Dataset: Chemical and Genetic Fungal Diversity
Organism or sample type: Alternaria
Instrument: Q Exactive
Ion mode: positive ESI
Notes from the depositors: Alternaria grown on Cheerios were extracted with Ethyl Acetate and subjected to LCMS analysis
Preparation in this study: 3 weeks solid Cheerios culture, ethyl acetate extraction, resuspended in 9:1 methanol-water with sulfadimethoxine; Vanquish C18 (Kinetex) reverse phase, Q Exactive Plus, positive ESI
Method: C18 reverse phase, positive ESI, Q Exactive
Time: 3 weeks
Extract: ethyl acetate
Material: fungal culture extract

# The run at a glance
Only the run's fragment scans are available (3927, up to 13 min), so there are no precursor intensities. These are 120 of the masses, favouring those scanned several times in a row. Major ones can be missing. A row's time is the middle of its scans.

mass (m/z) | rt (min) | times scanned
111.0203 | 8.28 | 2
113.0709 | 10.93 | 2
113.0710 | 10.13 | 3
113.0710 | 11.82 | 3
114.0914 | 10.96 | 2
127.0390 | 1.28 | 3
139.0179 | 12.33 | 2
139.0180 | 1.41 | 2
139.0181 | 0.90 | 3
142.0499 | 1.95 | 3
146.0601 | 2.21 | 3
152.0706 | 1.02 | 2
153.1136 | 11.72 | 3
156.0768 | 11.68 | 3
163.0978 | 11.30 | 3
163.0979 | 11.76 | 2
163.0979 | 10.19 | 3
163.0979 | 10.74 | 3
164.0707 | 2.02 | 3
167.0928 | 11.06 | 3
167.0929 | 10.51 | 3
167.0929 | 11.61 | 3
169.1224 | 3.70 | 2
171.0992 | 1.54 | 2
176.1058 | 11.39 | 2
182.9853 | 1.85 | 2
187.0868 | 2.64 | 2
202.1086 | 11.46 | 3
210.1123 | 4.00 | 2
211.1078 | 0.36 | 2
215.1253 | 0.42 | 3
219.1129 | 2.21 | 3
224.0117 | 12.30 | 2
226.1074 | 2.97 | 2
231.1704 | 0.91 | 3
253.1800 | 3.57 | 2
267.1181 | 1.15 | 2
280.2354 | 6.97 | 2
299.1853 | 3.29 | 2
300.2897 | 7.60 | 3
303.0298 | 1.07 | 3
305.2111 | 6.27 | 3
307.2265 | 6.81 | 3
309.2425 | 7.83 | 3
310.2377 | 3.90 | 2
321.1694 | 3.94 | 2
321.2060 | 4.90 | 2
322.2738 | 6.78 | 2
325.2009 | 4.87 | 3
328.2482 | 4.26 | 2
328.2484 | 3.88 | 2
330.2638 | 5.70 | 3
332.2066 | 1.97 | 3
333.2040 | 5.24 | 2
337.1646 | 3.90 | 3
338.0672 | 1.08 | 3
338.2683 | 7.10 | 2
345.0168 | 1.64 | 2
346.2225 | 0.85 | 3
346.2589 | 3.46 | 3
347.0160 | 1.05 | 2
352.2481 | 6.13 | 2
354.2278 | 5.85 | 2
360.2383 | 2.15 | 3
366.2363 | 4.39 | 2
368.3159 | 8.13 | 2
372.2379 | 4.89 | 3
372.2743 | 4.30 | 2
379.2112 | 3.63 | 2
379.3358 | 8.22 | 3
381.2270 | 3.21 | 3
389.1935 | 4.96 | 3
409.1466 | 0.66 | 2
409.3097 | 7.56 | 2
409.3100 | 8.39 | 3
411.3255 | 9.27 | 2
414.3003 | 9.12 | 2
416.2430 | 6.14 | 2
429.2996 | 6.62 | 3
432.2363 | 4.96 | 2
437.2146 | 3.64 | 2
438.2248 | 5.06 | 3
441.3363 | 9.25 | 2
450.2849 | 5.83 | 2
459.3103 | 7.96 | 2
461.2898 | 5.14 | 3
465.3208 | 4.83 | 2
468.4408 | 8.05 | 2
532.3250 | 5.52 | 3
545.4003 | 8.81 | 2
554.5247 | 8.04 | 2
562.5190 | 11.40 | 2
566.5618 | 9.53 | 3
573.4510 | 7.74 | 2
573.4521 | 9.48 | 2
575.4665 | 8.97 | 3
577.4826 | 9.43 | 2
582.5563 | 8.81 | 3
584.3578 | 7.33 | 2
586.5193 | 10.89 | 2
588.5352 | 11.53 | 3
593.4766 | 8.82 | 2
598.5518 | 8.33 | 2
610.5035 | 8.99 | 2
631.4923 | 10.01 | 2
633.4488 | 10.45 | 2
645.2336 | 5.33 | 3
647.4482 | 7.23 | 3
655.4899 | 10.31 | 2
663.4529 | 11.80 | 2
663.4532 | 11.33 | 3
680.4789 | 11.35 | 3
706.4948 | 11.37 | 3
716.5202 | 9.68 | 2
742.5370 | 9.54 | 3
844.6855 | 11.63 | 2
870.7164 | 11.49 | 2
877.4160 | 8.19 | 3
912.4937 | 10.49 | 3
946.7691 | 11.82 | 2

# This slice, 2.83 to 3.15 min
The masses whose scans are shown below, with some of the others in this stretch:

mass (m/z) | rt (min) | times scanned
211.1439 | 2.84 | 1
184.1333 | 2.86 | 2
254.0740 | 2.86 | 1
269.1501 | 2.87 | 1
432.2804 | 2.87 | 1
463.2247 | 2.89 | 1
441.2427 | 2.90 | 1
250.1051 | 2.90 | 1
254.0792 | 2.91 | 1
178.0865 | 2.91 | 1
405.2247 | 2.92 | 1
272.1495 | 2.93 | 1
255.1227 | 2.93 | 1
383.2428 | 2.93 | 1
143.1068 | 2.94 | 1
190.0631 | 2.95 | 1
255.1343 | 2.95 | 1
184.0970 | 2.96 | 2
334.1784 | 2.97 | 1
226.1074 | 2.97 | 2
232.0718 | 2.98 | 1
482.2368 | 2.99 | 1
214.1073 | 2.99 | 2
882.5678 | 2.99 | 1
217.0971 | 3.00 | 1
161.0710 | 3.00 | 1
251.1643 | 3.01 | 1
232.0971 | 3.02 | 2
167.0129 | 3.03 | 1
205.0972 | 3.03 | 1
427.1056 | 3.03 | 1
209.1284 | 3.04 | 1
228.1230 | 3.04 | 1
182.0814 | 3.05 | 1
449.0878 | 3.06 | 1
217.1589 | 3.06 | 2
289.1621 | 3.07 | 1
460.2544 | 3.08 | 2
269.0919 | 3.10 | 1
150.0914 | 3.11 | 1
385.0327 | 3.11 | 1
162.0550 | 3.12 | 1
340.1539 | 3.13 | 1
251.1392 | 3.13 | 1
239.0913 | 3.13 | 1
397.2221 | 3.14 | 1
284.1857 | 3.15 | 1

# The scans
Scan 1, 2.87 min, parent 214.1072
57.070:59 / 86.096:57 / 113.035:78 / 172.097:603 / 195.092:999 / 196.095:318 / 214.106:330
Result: Best ion formula, uncertain: C10H16NO4+.

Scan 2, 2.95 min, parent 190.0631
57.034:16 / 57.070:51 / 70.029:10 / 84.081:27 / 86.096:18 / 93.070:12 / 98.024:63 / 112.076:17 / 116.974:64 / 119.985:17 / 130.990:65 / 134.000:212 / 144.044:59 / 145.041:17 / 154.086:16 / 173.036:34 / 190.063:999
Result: C8H13ClNO2+; most likely C8H12ClNO2 as [M+H]+. No structure assigned. Estimated probability 0.86.
Peak assignments:
- m/z 190.063 C8H13ClNO2+ precursor
- m/z 173.036 C8H10ClO2+ (NH3 lost)
- m/z 154.086 C8H12NO2+ (HCl lost)
- m/z 145.041 C7H10ClO+ (CH3NO lost)
- m/z 134.000 C4H5ClNO2+ (C4H8 lost)
- m/z 130.990 C5H4ClO2+ (C3H9N lost)
- m/z 119.985 C3H3ClNO2+ (C5H10 lost)
- m/z 116.974 C4H2ClO2+ (C4H11N lost)
- m/z 112.076 C6H10NO+ (C2H3ClO lost)
- m/z 98.024 C4H4NO2+ (C4H9Cl lost)
- m/z 93.070 C7H9+ (CH4ClNO2 lost)
- m/z 86.096 C5H12N+
- m/z 84.081 C5H10N+
- m/z 70.029 C3H4NO+
- m/z 57.070 C4H9+
- m/z 57.034 C3H5O+

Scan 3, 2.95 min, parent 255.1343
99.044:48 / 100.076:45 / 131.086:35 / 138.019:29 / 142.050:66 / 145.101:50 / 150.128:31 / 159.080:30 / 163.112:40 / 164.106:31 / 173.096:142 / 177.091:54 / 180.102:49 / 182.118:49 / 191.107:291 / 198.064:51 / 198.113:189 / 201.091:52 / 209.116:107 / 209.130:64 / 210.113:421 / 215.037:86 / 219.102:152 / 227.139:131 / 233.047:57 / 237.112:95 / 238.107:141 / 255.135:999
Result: C12H19N2O4+; most likely C12H18N2O4 as [M+H]+. No structure assigned. Estimated probability 0.86.
Peak assignments:
- m/z 255.135 C12H19N2O4+ precursor
- m/z 238.107 C12H16NO4+ (NH3 lost)
- m/z 227.139 C11H19N2O3+ (CO lost)
- m/z 210.113 C11H16NO3+ (CH3NO lost)
- m/z 198.113 C10H16NO3+ (C2H3NO lost)
- m/z 198.064 C8H10N2O4+•
- m/z 182.118 C10H16NO2+ (C2H3NO2 lost)
- m/z 180.102 C10H14NO2+ (C2H5NO2 lost)
- m/z 177.091 C11H13O2+ (CH6N2O2 lost)
- m/z 164.106 C10H14NO+ (C2H5NO3 lost)
- m/z 163.112 C11H15O+ (CH4N2O3 lost)
- m/z 159.080 C11H11O+
- m/z 150.128 C10H16N+
- m/z 145.101 C11H13+
- m/z 142.050 C6H8NO3+
- m/z 138.019 C6H4NO3+
- m/z 131.086 C10H11+
- m/z 100.076 C5H10NO+
- m/z 99.044 C5H7O2+

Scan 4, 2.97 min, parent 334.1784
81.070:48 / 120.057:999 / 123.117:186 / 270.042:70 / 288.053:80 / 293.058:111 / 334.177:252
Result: C16H29ClNO4+; most likely C16H28ClNO4 as [M+H]+. No structure assigned. Estimated probability 0.75.
Structure candidates for C16H28ClNO4 [M+H]+, most likely first:
- CC1(C)CC(OC(=O)CCCC(=O)O)CC(C)(C)N1CCCl (in silico), p=0.14
- not listed, p=0.86
Peak assignments:
- m/z 334.177 C16H29ClNO4+ precursor
- m/z 123.117 C9H15+
- m/z 120.057 C5H11ClN+
- m/z 81.070 C6H9+

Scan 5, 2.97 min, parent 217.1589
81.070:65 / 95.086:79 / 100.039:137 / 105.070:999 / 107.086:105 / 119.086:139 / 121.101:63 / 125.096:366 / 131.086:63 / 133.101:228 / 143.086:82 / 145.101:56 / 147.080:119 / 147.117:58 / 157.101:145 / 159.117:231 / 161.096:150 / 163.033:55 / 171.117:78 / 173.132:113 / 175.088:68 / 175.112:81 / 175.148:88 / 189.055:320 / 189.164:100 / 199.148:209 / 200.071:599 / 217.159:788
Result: The ion is C15H21O+. Estimated probability 1.00.
Peak assignments:
- m/z 217.159 C15H21O+ precursor
- m/z 199.148 C15H19+ (H2O lost)
- m/z 189.164 C14H21+ (CO lost)
- m/z 175.148 C13H19+ (C2H2O lost)
- m/z 175.112 C12H15O+ (C3H6 lost)
- m/z 173.132 C13H17+ (C2H4O lost)
- m/z 171.117 C13H15+ (C2H6O lost)
- m/z 161.096 C11H13O+ (C4H8 lost)
- m/z 159.117 C12H15+ (C3H6O lost)
- m/z 157.101 C12H13+ (C3H8O lost)
- m/z 147.080 C10H11O+ (C5H10 lost)
- m/z 145.101 C11H13+ (C4H8O lost)
- m/z 143.086 C11H11+ (C4H10O lost)
- m/z 131.086 C10H11+ (C5H10O lost)
- m/z 125.096 C8H13O+ (C7H8 lost)
- m/z 119.086 C9H11+ (C6H10O lost)
- m/z 107.086 C8H11+
- m/z 105.070 C8H9+
- m/z 95.086 C7H11+
- m/z 81.070 C6H9+

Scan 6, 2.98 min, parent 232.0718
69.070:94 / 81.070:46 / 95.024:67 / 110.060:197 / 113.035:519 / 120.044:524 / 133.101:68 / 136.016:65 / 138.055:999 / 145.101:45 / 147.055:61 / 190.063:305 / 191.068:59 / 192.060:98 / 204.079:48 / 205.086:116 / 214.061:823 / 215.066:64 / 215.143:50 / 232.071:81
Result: C11H10N3O3+; most likely C11H9N3O3 as [M+H]+. No structure assigned. Estimated probability 0.97.
Structure candidates for C11H9N3O3 [M+H]+, most likely first:
- 3-(1H-imidazole-5-carbonylamino)benzoic acid, O=C(O)c1cccc(NC(=O)c2cnc[nH]2)c1, p=0.39
- 4-(1H-imidazole-5-carbonylamino)benzoic acid, O=C(O)c1ccc(NC(=O)c2cnc[nH]2)cc1, p=0.29
- 2-(1H-imidazole-5-carbonylamino)benzoic acid, O=C(Nc1ccccc1C(=O)O)c1cnc[nH]1, p=0.04
- not listed, p=0.28
Peak assignments:
- m/z 232.071 C11H10N3O3+ precursor
- m/z 214.061 C11H8N3O2+ (H2O lost)
- m/z 147.055 C8H7N2O+ (C3H3NO2 lost)
- m/z 138.055 C7H8NO2+ (C4H2N2O lost)
- m/z 120.044 C7H6NO+
- m/z 113.035 C4H5N2O2+
- m/z 95.024 C4H3N2O+

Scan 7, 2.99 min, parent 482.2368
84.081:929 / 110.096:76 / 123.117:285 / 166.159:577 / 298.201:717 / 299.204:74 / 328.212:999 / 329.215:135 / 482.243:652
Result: C22H37NNaO9+; most likely C22H37NO9 as [M+Na]+. No structure assigned. This ion alone may not settle the call. Estimated probability 0.81.
Peak assignments:
- m/z 328.212 C17H30NO5+
- m/z 298.201 C16H28NO4+
- m/z 166.159 C11H20N+
- m/z 123.117 C9H15+
- m/z 110.096 C7H12N+
- m/z 84.081 C5H10N+

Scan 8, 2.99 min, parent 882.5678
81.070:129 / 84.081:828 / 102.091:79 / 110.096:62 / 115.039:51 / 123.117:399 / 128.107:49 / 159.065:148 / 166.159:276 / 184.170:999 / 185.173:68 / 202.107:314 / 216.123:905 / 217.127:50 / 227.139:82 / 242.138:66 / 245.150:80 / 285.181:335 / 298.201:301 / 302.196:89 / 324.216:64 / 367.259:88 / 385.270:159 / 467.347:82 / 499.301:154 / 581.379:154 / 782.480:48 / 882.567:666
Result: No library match. Formula: undetermined. Small ions: 166.159 C11H20N+, 159.065 C7H11O4+, 123.117 C9H15+, 115.039 C5H7O3+, 110.096 C7H12N+, 102.091 C5H12NO+, 84.081 C5H10N+, 81.070 C6H9+. Commonly read as 84.081 (lysine or pipecolate immonium), though other structures fit.

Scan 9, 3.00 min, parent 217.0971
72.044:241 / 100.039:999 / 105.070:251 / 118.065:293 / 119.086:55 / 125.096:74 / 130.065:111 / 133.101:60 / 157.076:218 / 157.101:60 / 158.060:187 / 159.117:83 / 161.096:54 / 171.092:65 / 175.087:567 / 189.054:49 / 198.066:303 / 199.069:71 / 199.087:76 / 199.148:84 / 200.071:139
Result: Tentatively N-Acetyl-beta-oxotryptamine, CC(=O)NCC(=O)c1c[nH]c2ccccc12 (C12H12N2O2, [M+H]+). Estimated probability 0.66. Likely class: Indoles and derivatives.
Structure candidates for C12H12N2O2 [M+H]+, most likely first:
- N-Acetyl-beta-oxotryptamine, CC(=O)NCC(=O)c1c[nH]c2ccccc12, p=0.66
- N-[(1S)-1-(1H-indol-3-yl)-2-oxoethyl]acetamide, CC(=O)NC(C=O)c1c[nH]c2ccccc12, p=0.04
- not listed, p=0.30
Peak assignments:
- m/z 200.071 C12H10NO2+ (NH3 lost)
- m/z 199.087 C12H11N2O+ (H2O lost)
- m/z 175.087 C10H11N2O+ (C2H2O lost)
- m/z 171.092 C11H11N2+ (CH2O2 lost)
- m/z 161.096 C11H13O+ (CN2O lost)
- m/z 158.060 C10H8NO+ (C2H5NO lost)
- m/z 157.076 C10H9N2+ (C2H4O2 lost)
- m/z 130.065 C9H8N+ (C3H5NO2 lost)
- m/z 119.086 C9H11+ (C3H2N2O2 lost)
- m/z 118.065 C8H8N+ (C4H5NO2 lost)
- m/z 105.070 C8H9+
- m/z 100.039 C4H6NO2+
- m/z 72.044 C3H6NO+

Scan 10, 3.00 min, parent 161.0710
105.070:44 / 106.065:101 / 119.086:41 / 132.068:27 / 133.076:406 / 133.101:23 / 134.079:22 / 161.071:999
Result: C9H9N2O+; most likely C9H8N2O as [M+H]+. No structure assigned. Estimated probability 0.96.
Structure candidates for C9H8N2O [M+H]+, most likely first:
- N-(1H-indol-3-yl)formamide, O=CNc1c[nH]c2ccccc12, p=0.20
- 4-(1,3-oxazol-5-yl)aniline, Nc1ccc(-c2cnco2)cc1, p=0.04
- not listed, p=0.76
Peak assignments:
- m/z 161.071 C9H9N2O+ precursor
- m/z 133.076 C8H9N2+ (CO lost)
- m/z 106.065 C7H8N+ (C2HNO lost)
- m/z 105.070 C8H9+ (CN2O lost)

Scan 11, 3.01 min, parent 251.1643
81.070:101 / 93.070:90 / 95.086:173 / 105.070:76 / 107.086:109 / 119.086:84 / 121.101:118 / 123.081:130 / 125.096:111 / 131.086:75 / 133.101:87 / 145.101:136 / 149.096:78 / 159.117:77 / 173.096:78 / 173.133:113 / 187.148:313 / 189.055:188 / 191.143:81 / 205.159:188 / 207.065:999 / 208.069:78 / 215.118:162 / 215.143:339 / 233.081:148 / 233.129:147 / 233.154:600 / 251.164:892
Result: The ion is C15H23O3+. Estimated probability 1.00.
Peak assignments:
- m/z 251.164 C15H23O3+ precursor
- m/z 233.154 C15H21O2+ (H2O lost)
- m/z 215.143 C15H19O+ (2 H2O lost)
- m/z 205.159 C14H21O+ (CH2O2 lost)
- m/z 191.143 C13H19O+ (C2H4O2 lost)
- m/z 187.148 C14H19+ (CH2O2 + H2O lost)
- m/z 173.133 C13H17+ (C2H6O3 lost)
- m/z 173.096 C12H13O+
- m/z 159.117 C12H15+ (C3H8O3 lost)
- m/z 149.096 C10H13O+
- m/z 145.101 C11H13+
- m/z 131.086 C10H11+
- m/z 125.096 C8H13O+
- m/z 123.081 C8H11O+
- m/z 119.086 C9H11+
- m/z 107.086 C8H11+
- m/z 105.070 C8H9+
- m/z 95.086 C7H11+
- m/z 93.070 C7H9+
- m/z 81.070 C6H9+

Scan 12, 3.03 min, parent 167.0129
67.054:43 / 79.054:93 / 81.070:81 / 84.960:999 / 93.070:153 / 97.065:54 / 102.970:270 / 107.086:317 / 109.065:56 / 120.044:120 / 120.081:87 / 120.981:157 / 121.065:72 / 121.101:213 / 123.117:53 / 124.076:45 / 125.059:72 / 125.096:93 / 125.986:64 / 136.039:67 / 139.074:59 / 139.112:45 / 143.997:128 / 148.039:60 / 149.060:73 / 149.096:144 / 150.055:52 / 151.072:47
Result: Reads as inorganic or metal-containing ion. A better scan would help confirm this. Estimated probability 0.78.

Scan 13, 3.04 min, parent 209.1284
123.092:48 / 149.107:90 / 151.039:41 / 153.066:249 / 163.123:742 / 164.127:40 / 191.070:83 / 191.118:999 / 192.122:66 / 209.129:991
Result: The ion is C11H17N2O2+. Estimated probability 0.99.
Peak assignments:
- m/z 209.129 C11H17N2O2+ precursor
- m/z 191.118 C11H15N2O+ (H2O lost)
- m/z 163.123 C10H15N2+ (CH2O2 lost)
- m/z 153.066 C7H9N2O2+ (C4H8 lost)
- m/z 149.107 C9H13N2+ (C2H4O2 lost)
- m/z 123.092 C7H11N2+ (C4H6O2 lost)

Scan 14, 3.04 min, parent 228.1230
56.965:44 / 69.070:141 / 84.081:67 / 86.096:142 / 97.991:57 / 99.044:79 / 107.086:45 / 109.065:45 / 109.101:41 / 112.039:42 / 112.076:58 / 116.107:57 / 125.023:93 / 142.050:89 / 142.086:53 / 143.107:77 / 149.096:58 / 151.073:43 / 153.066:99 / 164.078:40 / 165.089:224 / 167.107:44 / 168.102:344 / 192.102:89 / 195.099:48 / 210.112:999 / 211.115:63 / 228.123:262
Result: C11H18NO4+; most likely C11H17NO4 as [M+H]+. No structure assigned. Estimated probability 0.80.
Peak assignments:
- m/z 228.123 C11H18NO4+ precursor
- m/z 210.112 C11H16NO3+ (H2O lost)
- m/z 192.102 C11H14NO2+ (2 H2O lost)
- m/z 168.102 C9H14NO2+ (C2H4O2 lost)
- m/z 167.107 C10H15O2+ (CH3NO2 lost)
- m/z 149.096 C10H13O+ (CH5NO3 lost)
- m/z 143.107 C8H15O2+ (C3H3NO2 lost)
- m/z 142.086 C7H12NO2+ (C4H6O2 lost)
- m/z 142.050 C6H8NO3+ (C5H10O lost)
- m/z 125.023 C6H5O3+
- m/z 116.107 C6H14NO+
- m/z 112.076 C6H10NO+
- m/z 112.039 C5H6NO2+
- m/z 109.101 C8H13+
- m/z 109.065 C7H9O+
- m/z 107.086 C8H11+
- m/z 99.044 C5H7O2+
- m/z 86.096 C5H12N+
- m/z 84.081 C5H10N+
- m/z 69.070 C5H9+

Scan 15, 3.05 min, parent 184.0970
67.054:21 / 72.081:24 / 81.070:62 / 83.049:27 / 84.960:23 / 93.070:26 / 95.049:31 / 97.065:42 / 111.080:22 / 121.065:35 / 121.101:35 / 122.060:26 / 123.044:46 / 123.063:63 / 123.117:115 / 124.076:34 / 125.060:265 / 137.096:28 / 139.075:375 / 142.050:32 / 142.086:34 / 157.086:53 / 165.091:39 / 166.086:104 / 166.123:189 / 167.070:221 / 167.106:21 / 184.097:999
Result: C9H14NO3+; most likely C9H13NO3 as [M+H]+. No structure assigned. Estimated probability 0.91.
Structure candidates for C9H13NO3 [M+H]+, most likely first:
- 3-Aipta, CC(=O)C1=C(O)C(C(C)C)NC1=O, p=0.19
- not listed, p=0.81
Peak assignments:
- m/z 184.097 C9H14NO3+ precursor
- m/z 167.070 C9H11O3+ (NH3 lost)
- m/z 166.086 C9H12NO2+ (H2O lost)
- m/z 157.086 C8H13O3+ (HCN lost)
- m/z 142.086 C7H12NO2+ (C2H2O lost)
- m/z 142.050 C6H8NO3+ (C3H6 lost)
- m/z 139.075 C8H11O2+ (CH3NO lost)
- m/z 125.060 C7H9O2+ (C2H5NO lost)
- m/z 124.076 C7H10NO+ (C2H4O2 lost)
- m/z 123.044 C7H7O2+ (C2H7NO lost)
- m/z 122.060 C7H8NO+ (C2H6O2 lost)
- m/z 121.065 C8H9O+ (CH5NO2 lost)
- m/z 111.080 C7H11O+ (C2H3NO2 lost)
- m/z 97.065 C6H9O+ (C3H5NO2 lost)
- m/z 95.049 C6H7O+ (C3H7NO2 lost)
- m/z 93.070 C7H9+ (C2H5NO3 lost)
- m/z 83.049 C5H7O+
- m/z 81.070 C6H9+
- m/z 72.081 C4H10N+
- m/z 67.054 C5H7+

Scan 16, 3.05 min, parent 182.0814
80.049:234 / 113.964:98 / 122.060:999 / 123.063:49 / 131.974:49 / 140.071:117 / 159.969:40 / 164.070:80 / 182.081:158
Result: C9H12NO3+; most likely C9H11NO3 as [M+H]+. No structure assigned. Estimated probability 0.99.
Peak assignments:
- m/z 182.081 C9H12NO3+ precursor
- m/z 164.070 C9H10NO2+ (H2O lost)
- m/z 140.071 C7H10NO2+ (C2H2O lost)
- m/z 122.060 C7H8NO+ (C2H4O2 lost)
- m/z 80.049 C5H6N+

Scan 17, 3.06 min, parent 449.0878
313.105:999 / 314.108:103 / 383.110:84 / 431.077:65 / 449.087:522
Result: Tentatively Cyclosulfoxicurvularin, CC1CCCC2C(C(=O)c3c(O)cc(O)cc3CC(=O)O1)C(O)(C(=O)O)C[S+]2[O-] (C19H22O9S, [M+Na]+). Estimated probability 0.68.
Structure candidates for C19H22O9S [M+Na]+, most likely first:
- Cyclosulfoxicurvularin, CC1CCCC2C(C(=O)c3c(O)cc(O)cc3CC(=O)O1)C(O)(C(=O)O)C[S+]2[O-], p=0.68
- CC1CCCC(S(=O)CC(=O)C(=O)O)CC(=O)c2c(O)cc(O)cc2CC(=O)O1 (in silico), p=0.03
- not listed, p=0.29
Peak assignments:
- m/z 449.087 C19H22NaO9S+ precursor
- m/z 431.077 C19H20NaO8S+ (H2O lost)
- m/z 383.110 C19H20NaO7+ (H2O2S lost)
- m/z 313.105 C16H18NaO5+

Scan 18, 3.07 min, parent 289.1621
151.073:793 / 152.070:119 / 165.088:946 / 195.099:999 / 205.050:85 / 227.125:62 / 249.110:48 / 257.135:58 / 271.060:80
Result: C10H21N6O4+; most likely C10H20N6O4 as [M+H]+. No structure assigned. Estimated probability 0.93. Likely class: Organooxygen compounds.
Structure candidates for C10H20N6O4 [M+H]+, most likely first:
- COCN(CO)c1nc(N)nc(N(COC)COC)n1, p=0.50
- COCNc1nc(NCOC)nc(N(CO)COC)n1, p=0.13
- not listed, p=0.37
Peak assignments:
- m/z 257.135 C9H17N6O3+ (CH4O lost)
- m/z 227.125 C8H15N6O2+ (C2H6O2 lost)
- m/z 195.099 C7H11N6O+

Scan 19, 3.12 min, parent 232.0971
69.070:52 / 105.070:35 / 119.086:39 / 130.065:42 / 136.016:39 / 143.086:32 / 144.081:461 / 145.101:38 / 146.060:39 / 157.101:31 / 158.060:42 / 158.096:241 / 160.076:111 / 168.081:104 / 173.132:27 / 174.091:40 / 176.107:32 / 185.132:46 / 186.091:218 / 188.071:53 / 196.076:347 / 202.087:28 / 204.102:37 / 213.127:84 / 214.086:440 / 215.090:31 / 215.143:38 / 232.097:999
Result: C13H14NO3+; most likely C13H13NO3 as [M+H]+. No structure assigned. Estimated probability 0.81.
Peak assignments:
- m/z 232.097 C13H14NO3+ precursor
- m/z 214.086 C13H12NO2+ (H2O lost)
- m/z 204.102 C12H14NO2+ (CO lost)
- m/z 202.087 C12H12NO2+ (CH2O lost)
- m/z 196.076 C13H10NO+ (2 H2O lost)
- m/z 188.071 C11H10NO2+ (C2H4O lost)
- m/z 186.091 C12H12NO+ (CH2O2 lost)
- m/z 176.107 C11H14NO+ (C2O2 lost)
- m/z 174.091 C11H12NO+ (C2H2O2 lost)
- m/z 168.081 C12H10N+ (CH2O2 + H2O lost)
- m/z 160.076 C10H10NO+ (C3H4O2 lost)
- m/z 158.096 C11H12N+ (C2H2O3 lost)
- m/z 158.060 C10H8NO+ (C3H6O2 lost)
- m/z 157.101 C12H13+ (CHNO3 lost)
- m/z 146.060 C9H8NO+ (C4H6O2 lost)
- m/z 145.101 C11H13+ (C2HNO3 lost)
- m/z 144.081 C10H10N+ (C3H4O3 lost)
- m/z 143.086 C11H11+ (C2H3NO3 lost)
- m/z 130.065 C9H8N+
- m/z 119.086 C9H11+
- m/z 105.070 C8H9+
- m/z 69.070 C5H9+

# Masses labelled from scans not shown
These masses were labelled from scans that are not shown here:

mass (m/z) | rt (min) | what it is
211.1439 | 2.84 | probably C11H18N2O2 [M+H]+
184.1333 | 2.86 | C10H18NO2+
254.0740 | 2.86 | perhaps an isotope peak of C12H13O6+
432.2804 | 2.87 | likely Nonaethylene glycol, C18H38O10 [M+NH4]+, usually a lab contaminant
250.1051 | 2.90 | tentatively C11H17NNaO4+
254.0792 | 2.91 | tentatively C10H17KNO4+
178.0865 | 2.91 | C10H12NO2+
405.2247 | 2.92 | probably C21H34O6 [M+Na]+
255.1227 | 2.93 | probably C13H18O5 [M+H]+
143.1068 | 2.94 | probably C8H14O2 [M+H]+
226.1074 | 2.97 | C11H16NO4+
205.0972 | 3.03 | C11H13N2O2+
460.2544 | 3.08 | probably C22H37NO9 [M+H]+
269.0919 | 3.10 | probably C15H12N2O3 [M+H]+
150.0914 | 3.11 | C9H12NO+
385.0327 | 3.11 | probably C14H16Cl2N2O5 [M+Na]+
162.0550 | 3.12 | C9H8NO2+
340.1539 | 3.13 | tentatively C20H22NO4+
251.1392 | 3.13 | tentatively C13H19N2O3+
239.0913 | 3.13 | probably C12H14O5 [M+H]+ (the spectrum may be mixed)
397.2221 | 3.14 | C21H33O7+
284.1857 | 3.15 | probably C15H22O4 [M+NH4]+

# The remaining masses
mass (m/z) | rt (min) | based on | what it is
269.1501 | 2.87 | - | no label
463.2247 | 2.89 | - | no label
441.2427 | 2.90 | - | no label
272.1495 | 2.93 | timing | probably [M+NH4]+ of the molecule that gives 255.1227 (C13H18O5)
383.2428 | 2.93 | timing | probably [M+H]+ of the molecule that gives 405.2247 (C21H34O6)
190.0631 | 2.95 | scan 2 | probably C8H12ClNO2 [M+H]+
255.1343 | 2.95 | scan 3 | probably C12H18N2O4 [M+H]+
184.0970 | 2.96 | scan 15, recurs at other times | probably C9H13NO3 [M+H]+ (perhaps background, or a peak's tail)
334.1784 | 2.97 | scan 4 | probably C16H28ClNO4 [M+H]+
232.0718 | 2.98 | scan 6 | probably C11H9N3O3 [M+H]+
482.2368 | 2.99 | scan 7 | probably C22H37NO9 [M+Na]+
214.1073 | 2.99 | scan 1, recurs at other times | tentatively C10H16NO4+ (perhaps background, or a peak's tail)
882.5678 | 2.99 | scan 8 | no label
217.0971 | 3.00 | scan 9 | tentatively N-Acetyl-beta-oxotryptamine, C12H12N2O2 [M+H]+
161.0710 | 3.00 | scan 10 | probably C9H8N2O [M+H]+
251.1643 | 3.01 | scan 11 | C15H23O3+
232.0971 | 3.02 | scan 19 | probably C13H13NO3 [M+H]+
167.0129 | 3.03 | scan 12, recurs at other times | probably an inorganic or metal-containing ion (perhaps background, or a peak's tail)
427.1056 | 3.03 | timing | probably [M+H]+ of the molecule that gives 449.0878 (tentatively Cyclosulfoxicurvularin)
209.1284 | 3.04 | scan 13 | C11H17N2O2+
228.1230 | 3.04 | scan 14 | probably C11H17NO4 [M+H]+
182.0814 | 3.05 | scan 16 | probably C9H11NO3 [M+H]+
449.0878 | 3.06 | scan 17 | tentatively Cyclosulfoxicurvularin, C19H22O9S [M+Na]+
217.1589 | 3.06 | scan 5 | C15H21O+
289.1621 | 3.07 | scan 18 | probably C10H20N6O4 [M+H]+

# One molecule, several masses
- At 2.92 min, 2 masses probably come from one molecule, C21H34O6: 405.2247 [M+Na]+ and 383.2428 [M+H]+.
- At 2.93 min, 2 masses probably come from one molecule, C13H18O5: 255.1227 [M+H]+ and 272.1495 [M+NH4]+.
- At 3.06 min, 2 masses probably come from one molecule, tentatively Cyclosulfoxicurvularin (C19H22O9S): 449.0878 [M+Na]+ and 427.1056 [M+H]+.